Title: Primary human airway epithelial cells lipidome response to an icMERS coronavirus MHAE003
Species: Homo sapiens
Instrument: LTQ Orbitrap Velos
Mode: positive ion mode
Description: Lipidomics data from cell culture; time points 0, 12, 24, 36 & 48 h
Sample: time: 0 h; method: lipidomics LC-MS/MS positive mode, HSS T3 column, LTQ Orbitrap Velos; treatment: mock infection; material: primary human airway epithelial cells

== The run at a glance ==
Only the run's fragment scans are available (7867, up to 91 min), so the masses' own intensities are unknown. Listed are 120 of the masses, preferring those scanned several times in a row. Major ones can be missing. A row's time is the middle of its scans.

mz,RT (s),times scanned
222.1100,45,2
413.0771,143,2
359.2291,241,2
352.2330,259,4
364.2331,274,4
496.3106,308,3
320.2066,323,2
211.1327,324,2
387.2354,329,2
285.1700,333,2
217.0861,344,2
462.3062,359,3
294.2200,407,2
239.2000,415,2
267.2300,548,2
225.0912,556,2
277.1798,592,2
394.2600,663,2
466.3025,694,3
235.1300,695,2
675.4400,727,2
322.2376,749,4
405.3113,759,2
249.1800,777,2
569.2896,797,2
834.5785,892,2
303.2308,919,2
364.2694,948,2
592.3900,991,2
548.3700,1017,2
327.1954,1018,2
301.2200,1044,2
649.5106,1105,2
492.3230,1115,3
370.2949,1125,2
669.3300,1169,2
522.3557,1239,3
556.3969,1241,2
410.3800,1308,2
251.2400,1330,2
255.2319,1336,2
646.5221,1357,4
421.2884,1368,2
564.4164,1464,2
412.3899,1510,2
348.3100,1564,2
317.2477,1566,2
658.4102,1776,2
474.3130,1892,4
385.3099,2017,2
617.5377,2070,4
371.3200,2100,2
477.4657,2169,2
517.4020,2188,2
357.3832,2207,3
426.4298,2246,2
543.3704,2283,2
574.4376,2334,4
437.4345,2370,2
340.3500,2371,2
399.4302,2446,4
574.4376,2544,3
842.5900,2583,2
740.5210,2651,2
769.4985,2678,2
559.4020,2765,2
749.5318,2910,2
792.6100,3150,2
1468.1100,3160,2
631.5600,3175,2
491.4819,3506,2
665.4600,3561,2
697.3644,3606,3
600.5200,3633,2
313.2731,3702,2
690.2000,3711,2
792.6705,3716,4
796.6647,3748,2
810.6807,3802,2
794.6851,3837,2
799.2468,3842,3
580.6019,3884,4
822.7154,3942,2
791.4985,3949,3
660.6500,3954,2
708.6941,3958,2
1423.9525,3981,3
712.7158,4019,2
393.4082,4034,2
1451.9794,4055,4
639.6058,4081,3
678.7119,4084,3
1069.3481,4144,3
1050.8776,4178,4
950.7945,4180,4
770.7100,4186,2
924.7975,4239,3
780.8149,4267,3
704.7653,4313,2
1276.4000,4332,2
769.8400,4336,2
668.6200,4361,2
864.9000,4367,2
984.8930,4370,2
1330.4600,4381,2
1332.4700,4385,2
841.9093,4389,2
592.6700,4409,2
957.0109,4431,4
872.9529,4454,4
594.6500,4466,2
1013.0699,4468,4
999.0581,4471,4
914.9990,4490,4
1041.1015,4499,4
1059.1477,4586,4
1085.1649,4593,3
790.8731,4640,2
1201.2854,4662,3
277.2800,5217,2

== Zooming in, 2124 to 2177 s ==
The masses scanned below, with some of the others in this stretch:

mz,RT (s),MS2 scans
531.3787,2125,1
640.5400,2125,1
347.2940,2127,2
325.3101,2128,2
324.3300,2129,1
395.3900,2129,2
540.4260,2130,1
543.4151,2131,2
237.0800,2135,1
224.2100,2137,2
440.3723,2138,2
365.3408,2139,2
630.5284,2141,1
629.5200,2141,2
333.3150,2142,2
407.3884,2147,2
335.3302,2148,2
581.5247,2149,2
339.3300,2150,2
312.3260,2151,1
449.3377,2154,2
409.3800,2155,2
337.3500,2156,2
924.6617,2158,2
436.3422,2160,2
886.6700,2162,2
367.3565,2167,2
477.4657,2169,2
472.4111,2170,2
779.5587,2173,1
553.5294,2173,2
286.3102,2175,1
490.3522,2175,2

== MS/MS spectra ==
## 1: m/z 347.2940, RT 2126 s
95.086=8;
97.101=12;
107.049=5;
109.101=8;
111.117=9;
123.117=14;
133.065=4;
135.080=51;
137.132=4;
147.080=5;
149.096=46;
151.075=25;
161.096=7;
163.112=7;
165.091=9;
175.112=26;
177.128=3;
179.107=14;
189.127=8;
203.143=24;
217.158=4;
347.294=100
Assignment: Ion formula C23H39O2+; adduct and structure open. Estimated probability 0.93.
Peaks: 95.086: C7H11+; 97.101: C7H13+; 107.049: C7H7O+; 109.101: C8H13+; 111.117: C8H15+; 123.117: C9H15+; 133.065: C9H9O+; 135.080: C9H11O+; 137.132: C10H17+; 147.080: C10H11O+; 149.096: C10H13O+; 151.075: C9H11O2+; 161.096: C11H13O+; 163.112: C11H15O+; 165.091: C10H13O2+; 175.112: C12H15O+; 177.128: C12H17O+; 179.107: C11H15O2+; 189.127: C13H17O+; 203.143: C14H19O+; 217.158: C15H21O+; 347.294: C23H39O2+ precursor

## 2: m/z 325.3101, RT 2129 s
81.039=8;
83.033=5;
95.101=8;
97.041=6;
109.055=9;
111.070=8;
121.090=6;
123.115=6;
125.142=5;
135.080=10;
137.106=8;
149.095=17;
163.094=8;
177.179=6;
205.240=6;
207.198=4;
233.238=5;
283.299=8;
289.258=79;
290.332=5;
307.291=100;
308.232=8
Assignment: Ion formula C21H41O2+; adduct and structure open. This scan alone may not settle the call. Much of the strong signal is not assigned to this ion.

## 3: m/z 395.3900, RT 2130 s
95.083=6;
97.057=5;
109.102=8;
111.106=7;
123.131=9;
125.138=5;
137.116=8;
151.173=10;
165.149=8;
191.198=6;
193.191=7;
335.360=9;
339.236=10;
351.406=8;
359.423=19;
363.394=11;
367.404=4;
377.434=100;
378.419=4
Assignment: Ion formula C26H51O2+; adduct and structure open. This scan alone may not settle the call. Much of the strong signal is not assigned to this ion.

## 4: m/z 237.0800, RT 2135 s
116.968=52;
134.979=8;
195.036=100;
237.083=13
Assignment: Likely inorganic or metal-containing ion. Estimated probability 0.93.

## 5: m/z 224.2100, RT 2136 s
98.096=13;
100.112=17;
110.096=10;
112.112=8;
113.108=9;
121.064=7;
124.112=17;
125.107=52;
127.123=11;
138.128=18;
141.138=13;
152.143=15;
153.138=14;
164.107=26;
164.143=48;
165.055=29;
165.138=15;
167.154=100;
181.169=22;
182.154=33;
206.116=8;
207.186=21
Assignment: Tentative composition C13H26N3+. This spectrum alone may not be enough to confirm it. Estimated probability 0.78.
Peaks: 98.096: C6H12N+; 100.112: C6H14N+; 110.096: C7H12N+; 112.112: C7H14N+; 113.108: C6H13N2+; 124.112: C8H14N+; 125.107: C7H13N2+ (loss of C6H13N); 127.123: C7H15N2+ (loss of C6H11N); 138.128: C9H16N+ (loss of C4H10N2); 141.138: C8H17N2+ (loss of C5H9N); 152.143: C10H18N+ (loss of C3H8N2); 153.138: C9H17N2+ (loss of C4H9N); 164.143: C11H18N+ (loss of C2H8N2); 165.138: C10H17N2+ (loss of C3H9N); 167.154: C10H19N2+ (loss of C3H7N); 181.169: C11H21N2+ (loss of C2H5N); 207.186: C13H23N2+ (loss of NH3)

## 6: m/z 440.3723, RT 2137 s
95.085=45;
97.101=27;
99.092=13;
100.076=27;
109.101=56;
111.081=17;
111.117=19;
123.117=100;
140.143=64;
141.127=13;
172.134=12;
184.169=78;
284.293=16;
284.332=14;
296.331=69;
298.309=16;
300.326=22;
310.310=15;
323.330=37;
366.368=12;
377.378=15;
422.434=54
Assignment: Tentative composition C26H50NO4+. Estimated probability 0.80.
Peaks: 95.085: C7H11+; 97.101: C7H13+; 100.076: C5H10NO+; 109.101: C8H13+; 111.081: C7H11O+; 111.117: C8H15+; 123.117: C9H15+; 140.143: C9H18N+; 141.127: C9H17O+; 172.134: C9H18NO2+; 184.169: C11H22NO+; 284.293: C18H38NO+; 284.332: C19H42N+; 296.331: C20H42N+; 298.309: C19H40NO+; 300.326: C19H42NO+; 310.310: C20H40NO+; 323.330: C22H43O+

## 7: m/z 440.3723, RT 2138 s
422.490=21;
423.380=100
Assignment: Tentative composition C26H50NO4+. This scan alone may not settle the call. Much of the strong signal is not assigned to this ion.

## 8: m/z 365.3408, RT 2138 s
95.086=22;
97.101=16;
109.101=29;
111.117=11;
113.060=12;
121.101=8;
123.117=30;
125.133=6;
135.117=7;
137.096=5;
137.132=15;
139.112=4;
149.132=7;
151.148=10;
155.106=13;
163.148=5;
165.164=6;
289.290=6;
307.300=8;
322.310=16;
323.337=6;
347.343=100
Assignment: Ion C24H45O2+, likely [M+H]+ of C24H44O2; structure open. Estimated probability 0.75.
Peaks: 95.086: C7H11+; 97.101: C7H13+; 109.101: C8H13+; 111.117: C8H15+; 113.060: C6H9O2+; 121.101: C9H13+; 123.117: C9H15+; 125.133: C9H17+; 135.117: C10H15+; 137.096: C9H13O+; 137.132: C10H17+; 139.112: C9H15O+; 149.132: C11H17+; 151.148: C11H19+; 155.106: C9H15O2+; 163.148: C12H19+; 165.164: C12H21+; 289.290: C21H37+ (loss of C3H8O2); 307.300: C21H39O+ (loss of C3H6O)

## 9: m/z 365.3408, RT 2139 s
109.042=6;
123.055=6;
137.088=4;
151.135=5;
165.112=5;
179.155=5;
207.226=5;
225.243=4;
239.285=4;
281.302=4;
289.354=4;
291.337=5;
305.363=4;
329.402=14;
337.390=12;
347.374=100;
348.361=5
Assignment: Ion formula C24H45O2+; adduct and structure open. This scan alone may not settle the call. Much of the strong signal is not assigned to this ion.

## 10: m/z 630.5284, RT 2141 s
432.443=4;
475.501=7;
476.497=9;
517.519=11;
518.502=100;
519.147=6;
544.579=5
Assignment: Likely inorganic or metal-containing ion. This scan alone may not settle the call. Estimated probability 0.78.

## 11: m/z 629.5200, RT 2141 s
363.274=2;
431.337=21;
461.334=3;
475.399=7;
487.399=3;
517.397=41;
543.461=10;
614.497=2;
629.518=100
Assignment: Likely inorganic or metal-containing ion. This scan alone may not settle the call. Estimated probability 0.78.

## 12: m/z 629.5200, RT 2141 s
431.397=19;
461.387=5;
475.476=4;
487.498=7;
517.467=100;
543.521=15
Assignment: Likely inorganic or metal-containing ion. This scan alone may not settle the call. Estimated probability 0.78.

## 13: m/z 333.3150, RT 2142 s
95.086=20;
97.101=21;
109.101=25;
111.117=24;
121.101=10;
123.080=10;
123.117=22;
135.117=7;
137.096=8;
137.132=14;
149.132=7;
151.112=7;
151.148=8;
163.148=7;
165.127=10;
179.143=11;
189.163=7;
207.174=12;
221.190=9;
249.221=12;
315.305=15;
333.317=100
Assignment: Ion formula C23H41O+; adduct and structure open. Estimated probability 0.99.
Peaks: 95.086: C7H11+; 97.101: C7H13+; 109.101: C8H13+; 111.117: C8H15+; 121.101: C9H13+; 123.080: C8H11O+; 123.117: C9H15+; 135.117: C10H15+; 137.096: C9H13O+; 137.132: C10H17+; 149.132: C11H17+; 151.112: C10H15O+; 151.148: C11H19+; 163.148: C12H19+; 165.127: C11H17O+; 179.143: C12H19O+; 189.163: C14H21+; 207.174: C14H23O+; 221.190: C15H25O+; 249.221: C17H29O+ (loss of C6H12); 315.305: C23H39+ (loss of H2O); 333.317: C23H41O+ precursor

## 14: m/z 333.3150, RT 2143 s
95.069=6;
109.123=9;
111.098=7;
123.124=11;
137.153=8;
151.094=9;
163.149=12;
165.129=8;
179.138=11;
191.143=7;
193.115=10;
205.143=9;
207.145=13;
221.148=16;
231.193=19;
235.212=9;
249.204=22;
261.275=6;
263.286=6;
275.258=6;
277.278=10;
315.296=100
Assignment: Ion formula C23H41O+; adduct and structure open. This scan alone may not settle the call. Much of the strong signal is not assigned to this ion.

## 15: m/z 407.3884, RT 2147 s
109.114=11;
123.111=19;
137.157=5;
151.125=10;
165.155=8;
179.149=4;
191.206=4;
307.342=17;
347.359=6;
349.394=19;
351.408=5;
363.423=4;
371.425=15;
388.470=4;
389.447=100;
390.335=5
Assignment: Ion formula C27H51O2+; adduct and structure open. This scan alone may not settle the call. Much of the strong signal is not assigned to this ion.

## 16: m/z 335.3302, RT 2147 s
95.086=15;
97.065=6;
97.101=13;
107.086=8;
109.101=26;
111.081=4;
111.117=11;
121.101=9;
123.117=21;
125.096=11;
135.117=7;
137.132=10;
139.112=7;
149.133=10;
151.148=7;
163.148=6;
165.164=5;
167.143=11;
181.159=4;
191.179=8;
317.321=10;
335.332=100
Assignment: Ion formula C23H43O+; adduct and structure open. Estimated probability 1.00.
Peaks: 95.086: C7H11+; 97.065: C6H9O+; 97.101: C7H13+; 107.086: C8H11+; 109.101: C8H13+; 111.081: C7H11O+; 111.117: C8H15+; 121.101: C9H13+; 123.117: C9H15+; 125.096: C8H13O+; 135.117: C10H15+; 137.132: C10H17+; 139.112: C9H15O+; 149.133: C11H17+; 151.148: C11H19+; 163.148: C12H19+; 165.164: C12H21+; 167.143: C11H19O+; 181.159: C12H21O+; 191.179: C14H23+; 317.321: C23H41+ (loss of H2O); 335.332: C23H43O+ precursor

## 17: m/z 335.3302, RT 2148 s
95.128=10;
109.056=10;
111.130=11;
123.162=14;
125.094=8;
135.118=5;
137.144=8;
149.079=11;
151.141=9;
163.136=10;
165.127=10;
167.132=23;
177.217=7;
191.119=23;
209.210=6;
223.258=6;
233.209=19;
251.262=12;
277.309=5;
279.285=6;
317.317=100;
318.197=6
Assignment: Tentative composition C23H43O+.

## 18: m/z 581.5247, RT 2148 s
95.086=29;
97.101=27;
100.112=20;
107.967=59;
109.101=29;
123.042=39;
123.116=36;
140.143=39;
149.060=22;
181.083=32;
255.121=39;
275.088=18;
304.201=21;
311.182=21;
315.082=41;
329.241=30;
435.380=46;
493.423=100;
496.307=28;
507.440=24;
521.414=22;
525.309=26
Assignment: By mass alone: 140.143 C9H18N+, 123.116 C9H15+, 109.101 C8H13+, 100.112 C6H14N+, 97.101 C7H13+, 95.086 C7H11+.

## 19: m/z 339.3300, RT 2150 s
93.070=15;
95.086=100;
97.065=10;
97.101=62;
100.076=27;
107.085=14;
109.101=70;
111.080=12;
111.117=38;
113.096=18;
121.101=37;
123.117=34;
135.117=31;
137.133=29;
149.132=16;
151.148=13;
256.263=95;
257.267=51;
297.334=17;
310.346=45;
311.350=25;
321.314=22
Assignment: By mass alone: 137.133 C10H17+, 135.117 C10H15+, 123.117 C9H15+, 121.101 C9H13+, 111.117 C8H15+, 109.101 C8H13+, 107.085 C8H11+, 97.101 C7H13+, 95.086 C7H11+, 93.070 C7H9+.

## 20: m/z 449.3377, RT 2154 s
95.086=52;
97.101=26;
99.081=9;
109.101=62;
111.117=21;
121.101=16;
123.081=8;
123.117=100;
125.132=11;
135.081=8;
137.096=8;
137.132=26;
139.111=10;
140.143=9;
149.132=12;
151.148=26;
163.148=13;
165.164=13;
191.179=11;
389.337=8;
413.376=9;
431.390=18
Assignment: By mass alone: 165.164 C12H21+, 163.148 C12H19+, 151.148 C11H19+, 149.132 C11H17+, 140.143 C9H18N+, 137.132 C10H17+, 125.132 C9H17+, 123.117 C9H15+, 121.101 C9H13+, 111.117 C8H15+, 109.101 C8H13+, 97.101 C7H13+, 95.086 C7H11+. Candidate ion formulas, none certain: C26H45N2O4+ 0.36; C31H45O2+ 0.10.

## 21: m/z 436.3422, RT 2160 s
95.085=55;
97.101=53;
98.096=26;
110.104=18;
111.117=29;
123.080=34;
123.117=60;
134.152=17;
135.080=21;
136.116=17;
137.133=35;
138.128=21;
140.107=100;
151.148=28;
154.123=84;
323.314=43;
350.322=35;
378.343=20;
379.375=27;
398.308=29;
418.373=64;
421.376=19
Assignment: Tentative composition C26H46NO4+. Estimated probability 0.71.
Peaks: 95.085: C7H11+; 97.101: C7H13+; 111.117: C8H15+; 123.080: C8H11O+; 123.117: C9H15+; 135.080: C9H11O+; 137.133: C10H17+; 151.148: C11H19+; 154.123: C9H16NO+

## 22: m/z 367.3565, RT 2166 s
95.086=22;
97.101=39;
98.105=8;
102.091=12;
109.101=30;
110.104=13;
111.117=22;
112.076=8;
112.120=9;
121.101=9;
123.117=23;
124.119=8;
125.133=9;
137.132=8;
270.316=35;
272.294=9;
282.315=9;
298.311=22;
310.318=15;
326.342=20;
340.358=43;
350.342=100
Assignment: Ion C24H47O2+, likely [M+H]+ of C24H46O2; structure open. Much of the strong signal is not assigned to this ion.

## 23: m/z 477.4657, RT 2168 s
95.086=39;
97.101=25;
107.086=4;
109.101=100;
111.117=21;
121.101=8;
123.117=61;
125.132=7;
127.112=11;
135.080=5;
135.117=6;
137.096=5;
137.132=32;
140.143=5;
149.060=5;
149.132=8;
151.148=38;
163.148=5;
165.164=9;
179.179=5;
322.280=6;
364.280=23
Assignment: Tentative composition C32H61O2+. Estimated probability 0.59.
Peaks: 95.086: C7H11+; 97.101: C7H13+; 107.086: C8H11+; 109.101: C8H13+; 111.117: C8H15+; 121.101: C9H13+; 123.117: C9H15+; 125.132: C9H17+; 127.112: C8H15O+; 135.080: C9H11O+; 135.117: C10H15+; 137.096: C9H13O+; 137.132: C10H17+; 149.132: C11H17+; 151.148: C11H19+; 163.148: C12H19+; 165.164: C12H21+; 179.179: C13H23+

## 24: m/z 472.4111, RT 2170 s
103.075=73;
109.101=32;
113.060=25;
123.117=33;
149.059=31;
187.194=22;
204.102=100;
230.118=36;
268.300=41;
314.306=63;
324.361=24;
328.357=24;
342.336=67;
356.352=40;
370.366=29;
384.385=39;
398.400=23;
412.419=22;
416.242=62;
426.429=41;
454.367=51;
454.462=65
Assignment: By mass alone: 123.117 C9H15+, 109.101 C8H13+. Candidate ion formulas, none certain: C31H54NO2+ 0.19.

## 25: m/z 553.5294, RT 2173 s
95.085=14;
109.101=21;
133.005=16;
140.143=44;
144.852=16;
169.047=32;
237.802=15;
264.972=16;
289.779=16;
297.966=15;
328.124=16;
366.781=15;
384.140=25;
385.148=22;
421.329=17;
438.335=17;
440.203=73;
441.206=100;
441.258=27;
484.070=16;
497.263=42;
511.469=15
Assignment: By mass alone: 140.143 C9H18N+, 109.101 C8H13+.

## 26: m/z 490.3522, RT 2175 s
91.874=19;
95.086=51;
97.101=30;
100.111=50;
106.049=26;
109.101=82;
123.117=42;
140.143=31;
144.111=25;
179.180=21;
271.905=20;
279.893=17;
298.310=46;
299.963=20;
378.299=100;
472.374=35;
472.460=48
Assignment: Tentative composition C29H48NO5+. Estimated probability 0.64.
Peaks: 95.086: C7H11+; 97.101: C7H13+; 100.111: C6H14N+; 109.101: C8H13+; 123.117: C9H15+; 140.143: C9H18N+; 179.180: C13H23+; 298.310: C19H40NO+; 378.299: C23H40NO3+

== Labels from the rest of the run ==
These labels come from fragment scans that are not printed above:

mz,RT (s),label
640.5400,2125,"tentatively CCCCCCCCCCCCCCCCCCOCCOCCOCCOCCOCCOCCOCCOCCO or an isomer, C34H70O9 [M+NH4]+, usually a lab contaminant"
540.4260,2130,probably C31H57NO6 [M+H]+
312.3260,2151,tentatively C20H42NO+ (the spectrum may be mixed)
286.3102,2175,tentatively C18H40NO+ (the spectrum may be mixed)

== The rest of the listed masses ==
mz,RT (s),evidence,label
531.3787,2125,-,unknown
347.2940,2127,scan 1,C23H39O2+
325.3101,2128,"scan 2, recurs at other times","probably C21H41O2+ (the spectrum may be mixed) (perhaps background, or a peak's tail)"
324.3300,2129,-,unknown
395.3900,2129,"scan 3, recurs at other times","probably C26H51O2+ (the spectrum may be mixed) (perhaps background, or a peak's tail)"
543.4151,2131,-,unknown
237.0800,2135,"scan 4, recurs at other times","probably an inorganic or metal-containing ion (perhaps background, or a peak's tail)"
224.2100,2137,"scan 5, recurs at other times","tentatively C13H26N3+ (perhaps background, or a peak's tail)"
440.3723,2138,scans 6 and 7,tentatively C26H50NO4+
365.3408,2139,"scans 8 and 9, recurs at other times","probably C24H44O2 [M+H]+ (perhaps background, or a peak's tail)"
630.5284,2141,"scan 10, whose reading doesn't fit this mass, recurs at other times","unknown (perhaps background, or a peak's tail)"
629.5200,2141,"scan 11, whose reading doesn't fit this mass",unknown
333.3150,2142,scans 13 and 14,C23H41O+
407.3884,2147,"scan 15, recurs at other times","probably C27H51O2+ (the spectrum may be mixed) (perhaps background, or a peak's tail)"
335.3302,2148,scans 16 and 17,C23H43O+
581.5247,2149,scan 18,unknown
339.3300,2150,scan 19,unknown
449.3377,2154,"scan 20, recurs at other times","unknown (perhaps background, or a peak's tail)"
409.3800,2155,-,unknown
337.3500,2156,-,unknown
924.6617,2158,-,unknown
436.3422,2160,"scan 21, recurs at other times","tentatively C26H46NO4+ (perhaps background, or a peak's tail)"
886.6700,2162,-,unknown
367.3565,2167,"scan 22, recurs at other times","probably C24H46O2 [M+H]+ (the spectrum may be mixed) (perhaps background, or a peak's tail)"
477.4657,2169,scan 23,tentatively C32H61O2+
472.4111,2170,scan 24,unknown
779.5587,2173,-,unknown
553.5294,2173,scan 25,unknown
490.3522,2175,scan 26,tentatively C29H48NO5+